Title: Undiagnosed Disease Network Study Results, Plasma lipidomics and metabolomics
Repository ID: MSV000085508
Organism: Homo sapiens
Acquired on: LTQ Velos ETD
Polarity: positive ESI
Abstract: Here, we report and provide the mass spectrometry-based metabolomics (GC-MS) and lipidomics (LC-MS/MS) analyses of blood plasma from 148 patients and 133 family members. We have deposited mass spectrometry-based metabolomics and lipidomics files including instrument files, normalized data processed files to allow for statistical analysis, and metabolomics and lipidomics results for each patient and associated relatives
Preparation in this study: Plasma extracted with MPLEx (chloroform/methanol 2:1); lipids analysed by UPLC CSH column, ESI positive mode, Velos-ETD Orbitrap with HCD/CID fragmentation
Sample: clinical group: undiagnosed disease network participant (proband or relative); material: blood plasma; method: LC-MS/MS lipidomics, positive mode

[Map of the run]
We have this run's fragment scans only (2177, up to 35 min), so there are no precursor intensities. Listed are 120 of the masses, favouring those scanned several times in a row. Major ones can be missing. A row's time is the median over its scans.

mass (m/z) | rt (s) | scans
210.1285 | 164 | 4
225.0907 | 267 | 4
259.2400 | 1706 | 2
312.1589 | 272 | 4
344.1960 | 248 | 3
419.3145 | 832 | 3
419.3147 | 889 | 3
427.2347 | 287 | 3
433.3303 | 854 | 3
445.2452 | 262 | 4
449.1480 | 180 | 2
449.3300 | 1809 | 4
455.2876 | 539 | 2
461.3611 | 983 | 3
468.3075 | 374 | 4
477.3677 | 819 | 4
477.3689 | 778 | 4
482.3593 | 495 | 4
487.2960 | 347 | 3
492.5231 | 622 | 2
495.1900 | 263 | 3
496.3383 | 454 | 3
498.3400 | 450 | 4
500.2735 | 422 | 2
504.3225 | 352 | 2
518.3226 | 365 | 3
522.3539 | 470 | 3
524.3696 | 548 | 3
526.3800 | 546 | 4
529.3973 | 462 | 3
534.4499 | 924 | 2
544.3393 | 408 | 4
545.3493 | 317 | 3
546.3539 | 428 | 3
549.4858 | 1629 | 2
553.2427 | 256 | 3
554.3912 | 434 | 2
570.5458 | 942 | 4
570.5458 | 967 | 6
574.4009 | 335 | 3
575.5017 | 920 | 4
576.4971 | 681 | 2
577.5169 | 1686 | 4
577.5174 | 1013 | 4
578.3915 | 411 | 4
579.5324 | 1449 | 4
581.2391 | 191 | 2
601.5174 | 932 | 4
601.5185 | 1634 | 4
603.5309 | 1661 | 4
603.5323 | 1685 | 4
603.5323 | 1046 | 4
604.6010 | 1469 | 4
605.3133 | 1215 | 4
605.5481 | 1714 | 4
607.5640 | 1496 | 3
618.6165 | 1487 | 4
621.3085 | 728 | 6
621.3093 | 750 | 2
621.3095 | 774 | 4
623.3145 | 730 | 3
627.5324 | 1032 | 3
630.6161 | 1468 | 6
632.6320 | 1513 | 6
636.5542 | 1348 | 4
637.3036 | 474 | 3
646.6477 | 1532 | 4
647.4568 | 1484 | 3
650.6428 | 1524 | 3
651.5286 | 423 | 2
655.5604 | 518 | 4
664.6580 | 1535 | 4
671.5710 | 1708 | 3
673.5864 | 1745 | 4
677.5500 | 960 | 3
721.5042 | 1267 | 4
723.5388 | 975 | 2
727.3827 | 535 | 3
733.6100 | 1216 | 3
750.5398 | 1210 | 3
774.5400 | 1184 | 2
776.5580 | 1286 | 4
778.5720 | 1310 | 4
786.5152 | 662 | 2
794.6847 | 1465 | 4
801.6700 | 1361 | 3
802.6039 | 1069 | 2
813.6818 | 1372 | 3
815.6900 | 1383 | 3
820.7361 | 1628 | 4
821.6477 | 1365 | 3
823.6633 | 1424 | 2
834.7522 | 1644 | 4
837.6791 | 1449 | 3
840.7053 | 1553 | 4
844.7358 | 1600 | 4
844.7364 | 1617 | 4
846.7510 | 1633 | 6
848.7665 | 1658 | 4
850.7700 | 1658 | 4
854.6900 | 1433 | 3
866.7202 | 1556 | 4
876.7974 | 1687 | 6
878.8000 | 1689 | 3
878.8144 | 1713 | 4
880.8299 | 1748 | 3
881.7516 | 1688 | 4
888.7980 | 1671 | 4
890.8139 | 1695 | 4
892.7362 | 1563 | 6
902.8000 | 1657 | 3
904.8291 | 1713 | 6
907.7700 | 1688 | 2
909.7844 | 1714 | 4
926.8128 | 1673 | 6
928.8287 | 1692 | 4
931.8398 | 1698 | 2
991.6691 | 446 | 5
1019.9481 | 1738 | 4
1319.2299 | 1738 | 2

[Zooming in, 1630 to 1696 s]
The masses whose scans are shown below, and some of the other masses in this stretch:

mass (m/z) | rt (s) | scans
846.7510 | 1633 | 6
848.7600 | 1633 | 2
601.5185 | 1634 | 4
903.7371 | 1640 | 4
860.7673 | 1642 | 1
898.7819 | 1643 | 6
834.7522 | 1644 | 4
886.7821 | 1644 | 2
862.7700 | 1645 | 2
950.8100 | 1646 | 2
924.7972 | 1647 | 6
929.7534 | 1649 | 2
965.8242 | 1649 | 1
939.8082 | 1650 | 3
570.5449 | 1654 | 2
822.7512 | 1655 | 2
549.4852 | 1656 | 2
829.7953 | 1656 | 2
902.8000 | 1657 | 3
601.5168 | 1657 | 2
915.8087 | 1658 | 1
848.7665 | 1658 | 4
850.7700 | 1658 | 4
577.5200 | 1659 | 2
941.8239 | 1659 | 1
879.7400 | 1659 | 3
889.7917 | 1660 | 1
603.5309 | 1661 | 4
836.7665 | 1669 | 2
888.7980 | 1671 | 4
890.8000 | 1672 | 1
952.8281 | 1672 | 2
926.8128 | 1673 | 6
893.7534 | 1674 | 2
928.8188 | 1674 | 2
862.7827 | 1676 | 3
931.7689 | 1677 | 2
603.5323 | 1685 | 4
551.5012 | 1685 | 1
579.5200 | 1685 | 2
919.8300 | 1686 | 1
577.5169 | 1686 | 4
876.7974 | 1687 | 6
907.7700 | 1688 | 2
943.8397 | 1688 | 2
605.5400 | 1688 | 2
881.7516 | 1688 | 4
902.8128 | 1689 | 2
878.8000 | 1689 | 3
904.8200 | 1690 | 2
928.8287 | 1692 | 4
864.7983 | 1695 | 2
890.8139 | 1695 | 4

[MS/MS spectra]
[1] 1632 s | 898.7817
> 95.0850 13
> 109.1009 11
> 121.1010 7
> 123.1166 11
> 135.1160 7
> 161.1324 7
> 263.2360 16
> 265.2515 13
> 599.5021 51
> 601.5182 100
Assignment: Fragments: 601.5182 C39H69O4+, 599.5021 C39H67O4+. Level 3: TG 54:5 | C57H100O6 | [M+NH4]+.

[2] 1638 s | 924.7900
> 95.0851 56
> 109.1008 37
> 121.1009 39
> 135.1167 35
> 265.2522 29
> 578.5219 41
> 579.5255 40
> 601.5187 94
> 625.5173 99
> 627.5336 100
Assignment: Best ion formula, uncertain: C59H104NO6+.

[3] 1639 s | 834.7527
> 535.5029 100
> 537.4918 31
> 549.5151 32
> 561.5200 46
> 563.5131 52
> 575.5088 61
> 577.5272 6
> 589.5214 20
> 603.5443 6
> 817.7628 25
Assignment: Composition C52H100NO6+; not identified further. A better scan would help confirm this.

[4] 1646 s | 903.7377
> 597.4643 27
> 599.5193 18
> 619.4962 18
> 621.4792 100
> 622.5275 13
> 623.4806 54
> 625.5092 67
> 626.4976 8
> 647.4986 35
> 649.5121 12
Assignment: This mass peaks at the same time as that of scan 1, and together they fit one molecule, C57H100O6, as [M+NH4]+ there and [M+Na]+ here. The ion is then C57H100NaO6+.

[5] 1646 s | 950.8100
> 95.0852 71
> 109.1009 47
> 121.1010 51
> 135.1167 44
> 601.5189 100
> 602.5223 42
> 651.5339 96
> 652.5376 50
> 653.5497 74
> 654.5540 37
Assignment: Fragments: 653.5497 C43H73O4+, 651.5339 C43H71O4+, 601.5189 C39H69O4+. triacylglycerol; TG 58:7; C61H104O6; [M+NH4]+. Sum composition; the individual chains are not resolved.

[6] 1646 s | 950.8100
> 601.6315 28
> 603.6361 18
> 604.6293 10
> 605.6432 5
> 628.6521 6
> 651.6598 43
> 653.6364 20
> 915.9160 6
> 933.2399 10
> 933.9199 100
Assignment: Composition C61H106NO6+; not identified further. The selected precursor is its M+2 isotope peak.

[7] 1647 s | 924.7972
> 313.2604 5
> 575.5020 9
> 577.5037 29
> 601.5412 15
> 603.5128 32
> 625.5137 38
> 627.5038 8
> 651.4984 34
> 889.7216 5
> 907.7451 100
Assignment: Composition C59H106NO6+; not identified further. A better scan would help confirm this. Some main peaks are unassigned, so the spectrum may be mixed.

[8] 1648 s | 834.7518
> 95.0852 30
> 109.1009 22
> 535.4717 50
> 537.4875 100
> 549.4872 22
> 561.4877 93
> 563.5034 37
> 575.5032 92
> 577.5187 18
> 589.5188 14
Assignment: Peaks explained: 575.5032 C37H67O4+, 561.4877 C36H65O4+, 537.4875 C34H65O4+. triacylglycerol; TG 49:2; C52H96O6; [M+NH4]+.

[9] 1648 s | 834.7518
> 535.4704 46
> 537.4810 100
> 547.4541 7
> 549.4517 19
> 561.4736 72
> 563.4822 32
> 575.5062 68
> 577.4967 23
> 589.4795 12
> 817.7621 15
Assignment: Peaks explained: 549.4517 C34H61O5+, 535.4704 C34H63O4+. Composition C52H100NO6+; not identified further.

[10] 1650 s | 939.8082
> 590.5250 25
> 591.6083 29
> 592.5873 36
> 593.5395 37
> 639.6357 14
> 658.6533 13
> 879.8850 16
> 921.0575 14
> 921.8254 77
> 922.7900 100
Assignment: Best ion formula, uncertain: C59H107N2O6+. This ion alone may not settle the call.

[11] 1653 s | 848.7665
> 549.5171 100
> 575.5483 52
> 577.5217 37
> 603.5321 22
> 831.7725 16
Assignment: Best ion formula, uncertain: C53H102NO6+.

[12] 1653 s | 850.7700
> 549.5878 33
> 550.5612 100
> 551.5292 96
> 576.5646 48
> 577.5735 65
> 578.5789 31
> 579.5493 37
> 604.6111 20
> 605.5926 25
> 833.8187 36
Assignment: Best ion formula, uncertain: C53H102NO6+. The selected precursor is its M+2 isotope peak.

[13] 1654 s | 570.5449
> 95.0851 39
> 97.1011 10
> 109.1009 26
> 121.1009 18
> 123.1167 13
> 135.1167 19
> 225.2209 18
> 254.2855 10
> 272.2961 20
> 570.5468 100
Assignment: Best ion formula, uncertain: C35H72NO4+. A better scan would help confirm this. Confidence 0.68.

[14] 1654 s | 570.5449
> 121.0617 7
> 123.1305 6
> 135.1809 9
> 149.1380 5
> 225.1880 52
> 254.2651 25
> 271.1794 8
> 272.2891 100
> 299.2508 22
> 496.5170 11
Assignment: Best ion formula, uncertain: C35H72NO4+. A better scan would help confirm this.

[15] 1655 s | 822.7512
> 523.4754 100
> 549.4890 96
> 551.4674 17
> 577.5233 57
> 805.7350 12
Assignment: Fragment formulas: 551.4674 C34H63O5+, 549.4890 C35H65O4+. Composition C51H100NO6+; not identified further.

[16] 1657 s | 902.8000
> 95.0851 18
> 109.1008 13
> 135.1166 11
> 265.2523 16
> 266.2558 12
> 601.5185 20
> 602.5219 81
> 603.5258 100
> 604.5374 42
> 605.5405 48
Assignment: By mass alone: 135.1166 C10H15+, 109.1008 C8H13+, 95.0851 C7H11+.

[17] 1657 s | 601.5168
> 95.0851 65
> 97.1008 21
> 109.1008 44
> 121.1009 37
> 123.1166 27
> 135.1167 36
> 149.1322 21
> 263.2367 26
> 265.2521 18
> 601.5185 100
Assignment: Fragment formulas: 121.1009 C9H13+, 109.1008 C8H13+, 95.0851 C7H11+. Best ion formula, uncertain: C39H69O4+. Confidence 0.85.

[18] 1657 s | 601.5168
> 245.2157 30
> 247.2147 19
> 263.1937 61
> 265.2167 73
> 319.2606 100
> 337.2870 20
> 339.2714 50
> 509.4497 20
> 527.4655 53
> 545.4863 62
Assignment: Best ion formula, uncertain: C39H69O4+. A better scan would help confirm this.

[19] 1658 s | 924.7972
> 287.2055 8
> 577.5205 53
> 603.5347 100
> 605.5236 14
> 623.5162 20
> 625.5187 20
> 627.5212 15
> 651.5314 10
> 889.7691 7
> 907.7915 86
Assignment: Composition C59H106NO6+; not identified further. Confidence 0.98. Class: Glycerolipids. A better scan would help confirm this.

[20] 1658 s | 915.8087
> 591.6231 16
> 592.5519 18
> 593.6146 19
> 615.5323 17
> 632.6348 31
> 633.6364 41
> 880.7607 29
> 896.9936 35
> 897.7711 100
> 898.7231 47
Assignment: Best ion formula, uncertain: C57H107N2O6+. This ion alone may not settle the call.

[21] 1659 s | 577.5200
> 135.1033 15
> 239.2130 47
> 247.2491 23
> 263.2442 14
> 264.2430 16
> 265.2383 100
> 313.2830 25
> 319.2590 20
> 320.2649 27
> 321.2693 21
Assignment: Composition C37H69O4+; not identified further. A better scan would help confirm this.

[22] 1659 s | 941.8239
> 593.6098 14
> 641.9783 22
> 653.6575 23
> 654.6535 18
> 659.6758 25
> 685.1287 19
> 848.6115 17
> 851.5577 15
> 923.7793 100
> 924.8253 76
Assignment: Best ion formula, uncertain: C59H109N2O6+. This ion alone may not settle the call.

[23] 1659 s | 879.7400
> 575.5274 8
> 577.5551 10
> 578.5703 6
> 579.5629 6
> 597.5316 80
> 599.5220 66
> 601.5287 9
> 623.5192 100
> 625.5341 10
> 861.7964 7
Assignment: Ion C55H100NaO6+, likely [M+Na]+ of C55H100O6; structure open. A better scan would help confirm this. Confidence 0.92.

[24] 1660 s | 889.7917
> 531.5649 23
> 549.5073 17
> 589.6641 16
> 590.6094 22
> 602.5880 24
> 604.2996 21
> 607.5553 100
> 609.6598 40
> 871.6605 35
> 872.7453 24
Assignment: Best ion formula, uncertain: C55H105N2O6+. This ion alone may not settle the call.

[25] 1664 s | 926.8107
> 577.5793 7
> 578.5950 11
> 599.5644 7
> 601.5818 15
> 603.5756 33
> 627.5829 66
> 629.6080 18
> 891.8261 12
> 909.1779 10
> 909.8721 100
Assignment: Composition C59H108NO6+; not identified further. A better scan would help confirm this.

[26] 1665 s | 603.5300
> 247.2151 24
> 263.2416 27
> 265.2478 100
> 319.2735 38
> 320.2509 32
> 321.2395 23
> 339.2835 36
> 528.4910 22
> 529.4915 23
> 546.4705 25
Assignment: Composition C39H71O4+; not identified further. A better scan would help confirm this.

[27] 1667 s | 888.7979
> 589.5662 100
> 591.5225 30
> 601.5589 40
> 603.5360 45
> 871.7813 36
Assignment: Best ion formula, uncertain: C56H106NO6+.

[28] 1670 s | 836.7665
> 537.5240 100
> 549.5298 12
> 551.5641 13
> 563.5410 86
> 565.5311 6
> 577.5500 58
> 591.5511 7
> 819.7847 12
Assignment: Fragments: 563.5410 C37H71O3+, 537.5240 C35H69O3+. Best ion formula, uncertain: C52H102NO6+.

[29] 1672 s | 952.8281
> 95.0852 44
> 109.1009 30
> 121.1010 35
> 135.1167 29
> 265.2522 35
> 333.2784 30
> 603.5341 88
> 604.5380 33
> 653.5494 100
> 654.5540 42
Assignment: Fragments: 653.5494 C43H73O4+, 603.5341 C39H71O4+. Level 3: TG 58:6 | C61H106O6 | [M+NH4]+.

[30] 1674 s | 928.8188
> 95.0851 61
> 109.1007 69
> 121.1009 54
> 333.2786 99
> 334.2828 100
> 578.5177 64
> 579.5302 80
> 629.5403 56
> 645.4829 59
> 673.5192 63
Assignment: Composition C59H108NO6+; not identified further. The selected precursor is its M+2 isotope peak.

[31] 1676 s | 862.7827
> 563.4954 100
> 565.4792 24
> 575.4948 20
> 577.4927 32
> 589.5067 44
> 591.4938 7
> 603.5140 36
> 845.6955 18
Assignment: Composition C54H104NO6+; not identified further.

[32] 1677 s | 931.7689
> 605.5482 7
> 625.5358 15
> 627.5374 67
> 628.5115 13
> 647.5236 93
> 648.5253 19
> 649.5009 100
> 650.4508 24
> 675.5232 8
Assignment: Composition C59H104NaO6+; not identified further. A better scan would help confirm this.

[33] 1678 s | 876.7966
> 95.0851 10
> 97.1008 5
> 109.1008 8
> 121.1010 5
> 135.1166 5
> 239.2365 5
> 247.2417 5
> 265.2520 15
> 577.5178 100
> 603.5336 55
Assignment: Assigned product ions: 603.5336 C39H71O4+, 577.5178 C37H69O4+, 265.2520 C18H33O+, 109.1008 C8H13+, 97.1008 C7H13+, 95.0851 C7H11+. Level 3: TG 52:2 | C55H102O6 | [M+NH4]+. Only the total of carbons and double bonds is known.

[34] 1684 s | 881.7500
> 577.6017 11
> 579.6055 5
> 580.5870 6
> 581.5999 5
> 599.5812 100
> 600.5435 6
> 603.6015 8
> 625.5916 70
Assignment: Comes out with scan 33, and the two masses fit one molecule, C55H102O6, as [M+NH4]+ there and [M+Na]+ here. That would make the ion C55H102NaO6+.

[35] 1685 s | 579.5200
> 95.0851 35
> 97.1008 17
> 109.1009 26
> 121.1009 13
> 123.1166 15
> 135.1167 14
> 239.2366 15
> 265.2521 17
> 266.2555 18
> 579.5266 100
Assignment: By mass alone: 135.1167 C10H15+, 123.1166 C9H15+, 109.1009 C8H13+, 97.1008 C7H13+, 95.0851 C7H11+.

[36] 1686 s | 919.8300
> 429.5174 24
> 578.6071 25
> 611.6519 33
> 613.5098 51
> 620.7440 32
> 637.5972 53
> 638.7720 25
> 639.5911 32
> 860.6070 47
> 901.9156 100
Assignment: Best ion formula, uncertain: C57H109N2O6+. The selected precursor is its M+2 isotope peak.

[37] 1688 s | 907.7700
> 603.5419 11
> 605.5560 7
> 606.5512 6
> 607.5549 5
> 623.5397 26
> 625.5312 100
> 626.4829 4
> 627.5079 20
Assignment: Composition C57H104NaO6+; not identified further. A better scan would help confirm this.

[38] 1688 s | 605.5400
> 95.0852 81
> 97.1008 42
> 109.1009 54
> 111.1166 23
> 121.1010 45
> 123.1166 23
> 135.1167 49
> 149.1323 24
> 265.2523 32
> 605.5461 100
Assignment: By mass alone: 135.1167 C10H15+, 121.1010 C9H13+, 109.1009 C8H13+, 97.1008 C7H13+, 95.0852 C7H11+.

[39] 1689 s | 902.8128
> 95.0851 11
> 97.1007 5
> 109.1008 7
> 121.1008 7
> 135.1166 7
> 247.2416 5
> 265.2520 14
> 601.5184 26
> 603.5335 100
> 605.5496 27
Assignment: Assigned product ions: 605.5496 C39H73O4+, 603.5335 C39H71O4+, 601.5184 C39H69O4+. Level 3: TG 54:3 | C57H104O6 | [M+NH4]+.

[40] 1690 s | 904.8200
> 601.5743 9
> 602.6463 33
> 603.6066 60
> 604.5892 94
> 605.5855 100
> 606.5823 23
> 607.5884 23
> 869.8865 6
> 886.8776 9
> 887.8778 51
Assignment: Composition C57H108NO6+; not identified further. The selected precursor is its M+2 isotope peak.

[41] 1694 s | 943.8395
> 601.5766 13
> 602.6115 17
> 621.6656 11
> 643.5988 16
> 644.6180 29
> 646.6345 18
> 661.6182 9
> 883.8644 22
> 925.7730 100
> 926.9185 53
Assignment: Best ion formula, uncertain: C59H111N2O6+. This ion alone may not settle the call.

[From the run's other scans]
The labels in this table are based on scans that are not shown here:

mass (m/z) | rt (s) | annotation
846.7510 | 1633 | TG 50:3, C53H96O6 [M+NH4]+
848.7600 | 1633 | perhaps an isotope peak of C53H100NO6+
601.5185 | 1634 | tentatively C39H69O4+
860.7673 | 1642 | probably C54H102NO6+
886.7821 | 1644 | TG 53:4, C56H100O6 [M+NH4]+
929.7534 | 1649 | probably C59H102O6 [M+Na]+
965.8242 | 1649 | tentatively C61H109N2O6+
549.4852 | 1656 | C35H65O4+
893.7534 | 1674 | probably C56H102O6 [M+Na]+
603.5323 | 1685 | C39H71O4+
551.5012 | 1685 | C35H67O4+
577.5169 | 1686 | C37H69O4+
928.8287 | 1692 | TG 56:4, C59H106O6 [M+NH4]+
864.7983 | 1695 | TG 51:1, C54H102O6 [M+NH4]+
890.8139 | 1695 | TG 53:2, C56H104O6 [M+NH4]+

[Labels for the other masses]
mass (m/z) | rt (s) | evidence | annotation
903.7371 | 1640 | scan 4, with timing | probably [M+Na]+ of the molecule that gives 898.7819 (TG 54:5)
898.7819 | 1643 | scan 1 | TG 54:5, C57H100O6 [M+NH4]+
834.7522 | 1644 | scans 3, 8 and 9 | TG 49:2, C52H96O6 [M+NH4]+
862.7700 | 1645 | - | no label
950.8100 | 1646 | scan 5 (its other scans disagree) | TG 58:7, C61H104O6 [M+NH4]+
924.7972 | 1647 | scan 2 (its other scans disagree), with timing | probably [M+NH4]+ of the molecule that gives 929.7534 (C59H102O6)
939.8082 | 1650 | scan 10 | tentatively C59H107N2O6+
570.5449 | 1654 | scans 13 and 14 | tentatively C35H72NO4+
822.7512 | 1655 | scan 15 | probably C51H100NO6+
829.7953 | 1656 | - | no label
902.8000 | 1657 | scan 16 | no label
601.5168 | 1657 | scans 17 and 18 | tentatively C39H69O4+
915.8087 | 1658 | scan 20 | tentatively C57H107N2O6+
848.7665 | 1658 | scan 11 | tentatively C53H102NO6+
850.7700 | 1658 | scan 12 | perhaps an isotope peak of C53H102NO6+
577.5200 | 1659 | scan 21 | probably C37H69O4+
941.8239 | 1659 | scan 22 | tentatively C59H109N2O6+
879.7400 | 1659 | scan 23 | probably C55H100O6 [M+Na]+
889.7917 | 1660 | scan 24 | tentatively C55H105N2O6+
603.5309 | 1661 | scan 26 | probably C39H71O4+
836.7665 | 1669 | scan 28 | tentatively C52H102NO6+
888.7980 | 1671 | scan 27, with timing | probably [M+NH4]+ of the molecule that gives 893.7534 (C56H102O6)
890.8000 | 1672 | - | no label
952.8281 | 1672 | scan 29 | TG 58:6, C61H106O6 [M+NH4]+
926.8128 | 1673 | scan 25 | probably C59H108NO6+
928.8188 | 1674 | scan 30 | perhaps an isotope peak of C59H108NO6+
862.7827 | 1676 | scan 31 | probably C54H104NO6+
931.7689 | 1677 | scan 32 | probably C59H104NaO6+
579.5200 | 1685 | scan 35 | no label
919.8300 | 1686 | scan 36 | perhaps an isotope peak of C57H109N2O6+
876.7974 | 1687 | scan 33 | TG 52:2, C55H102O6 [M+NH4]+
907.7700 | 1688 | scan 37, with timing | probably [M+Na]+ of the molecule that gives 902.8128 (TG 54:3)
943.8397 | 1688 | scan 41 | tentatively C59H111N2O6+
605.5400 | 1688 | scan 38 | no label
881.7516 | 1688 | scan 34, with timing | probably [M+Na]+ of the molecule that gives 876.7974 (TG 52:2)
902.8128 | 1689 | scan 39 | TG 54:3, C57H104O6 [M+NH4]+
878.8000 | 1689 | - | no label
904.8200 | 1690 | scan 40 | perhaps an isotope peak of C57H108NO6+

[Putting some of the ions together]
- At 1643 s, 2 masses probably come from one molecule, TG 54:5 (C57H100O6): 898.7819 [M+NH4]+ and 903.7371 [M+Na]+.
- At 1649 s, 2 masses probably come from one molecule, C59H102O6: 929.7534 [M+Na]+ and 924.7972 [M+NH4]+.
- At 1674 s, 2 masses probably come from one molecule, C56H102O6: 893.7534 [M+Na]+ and 888.7980 [M+NH4]+.
- At 1687 s, 2 masses probably come from one molecule, TG 52:2 (C55H102O6): 876.7974 [M+NH4]+ and 881.7516 [M+Na]+.
- At 1689 s, 2 masses probably come from one molecule, TG 54:3 (C57H104O6): 902.8128 [M+NH4]+ and 907.7700 [M+Na]+.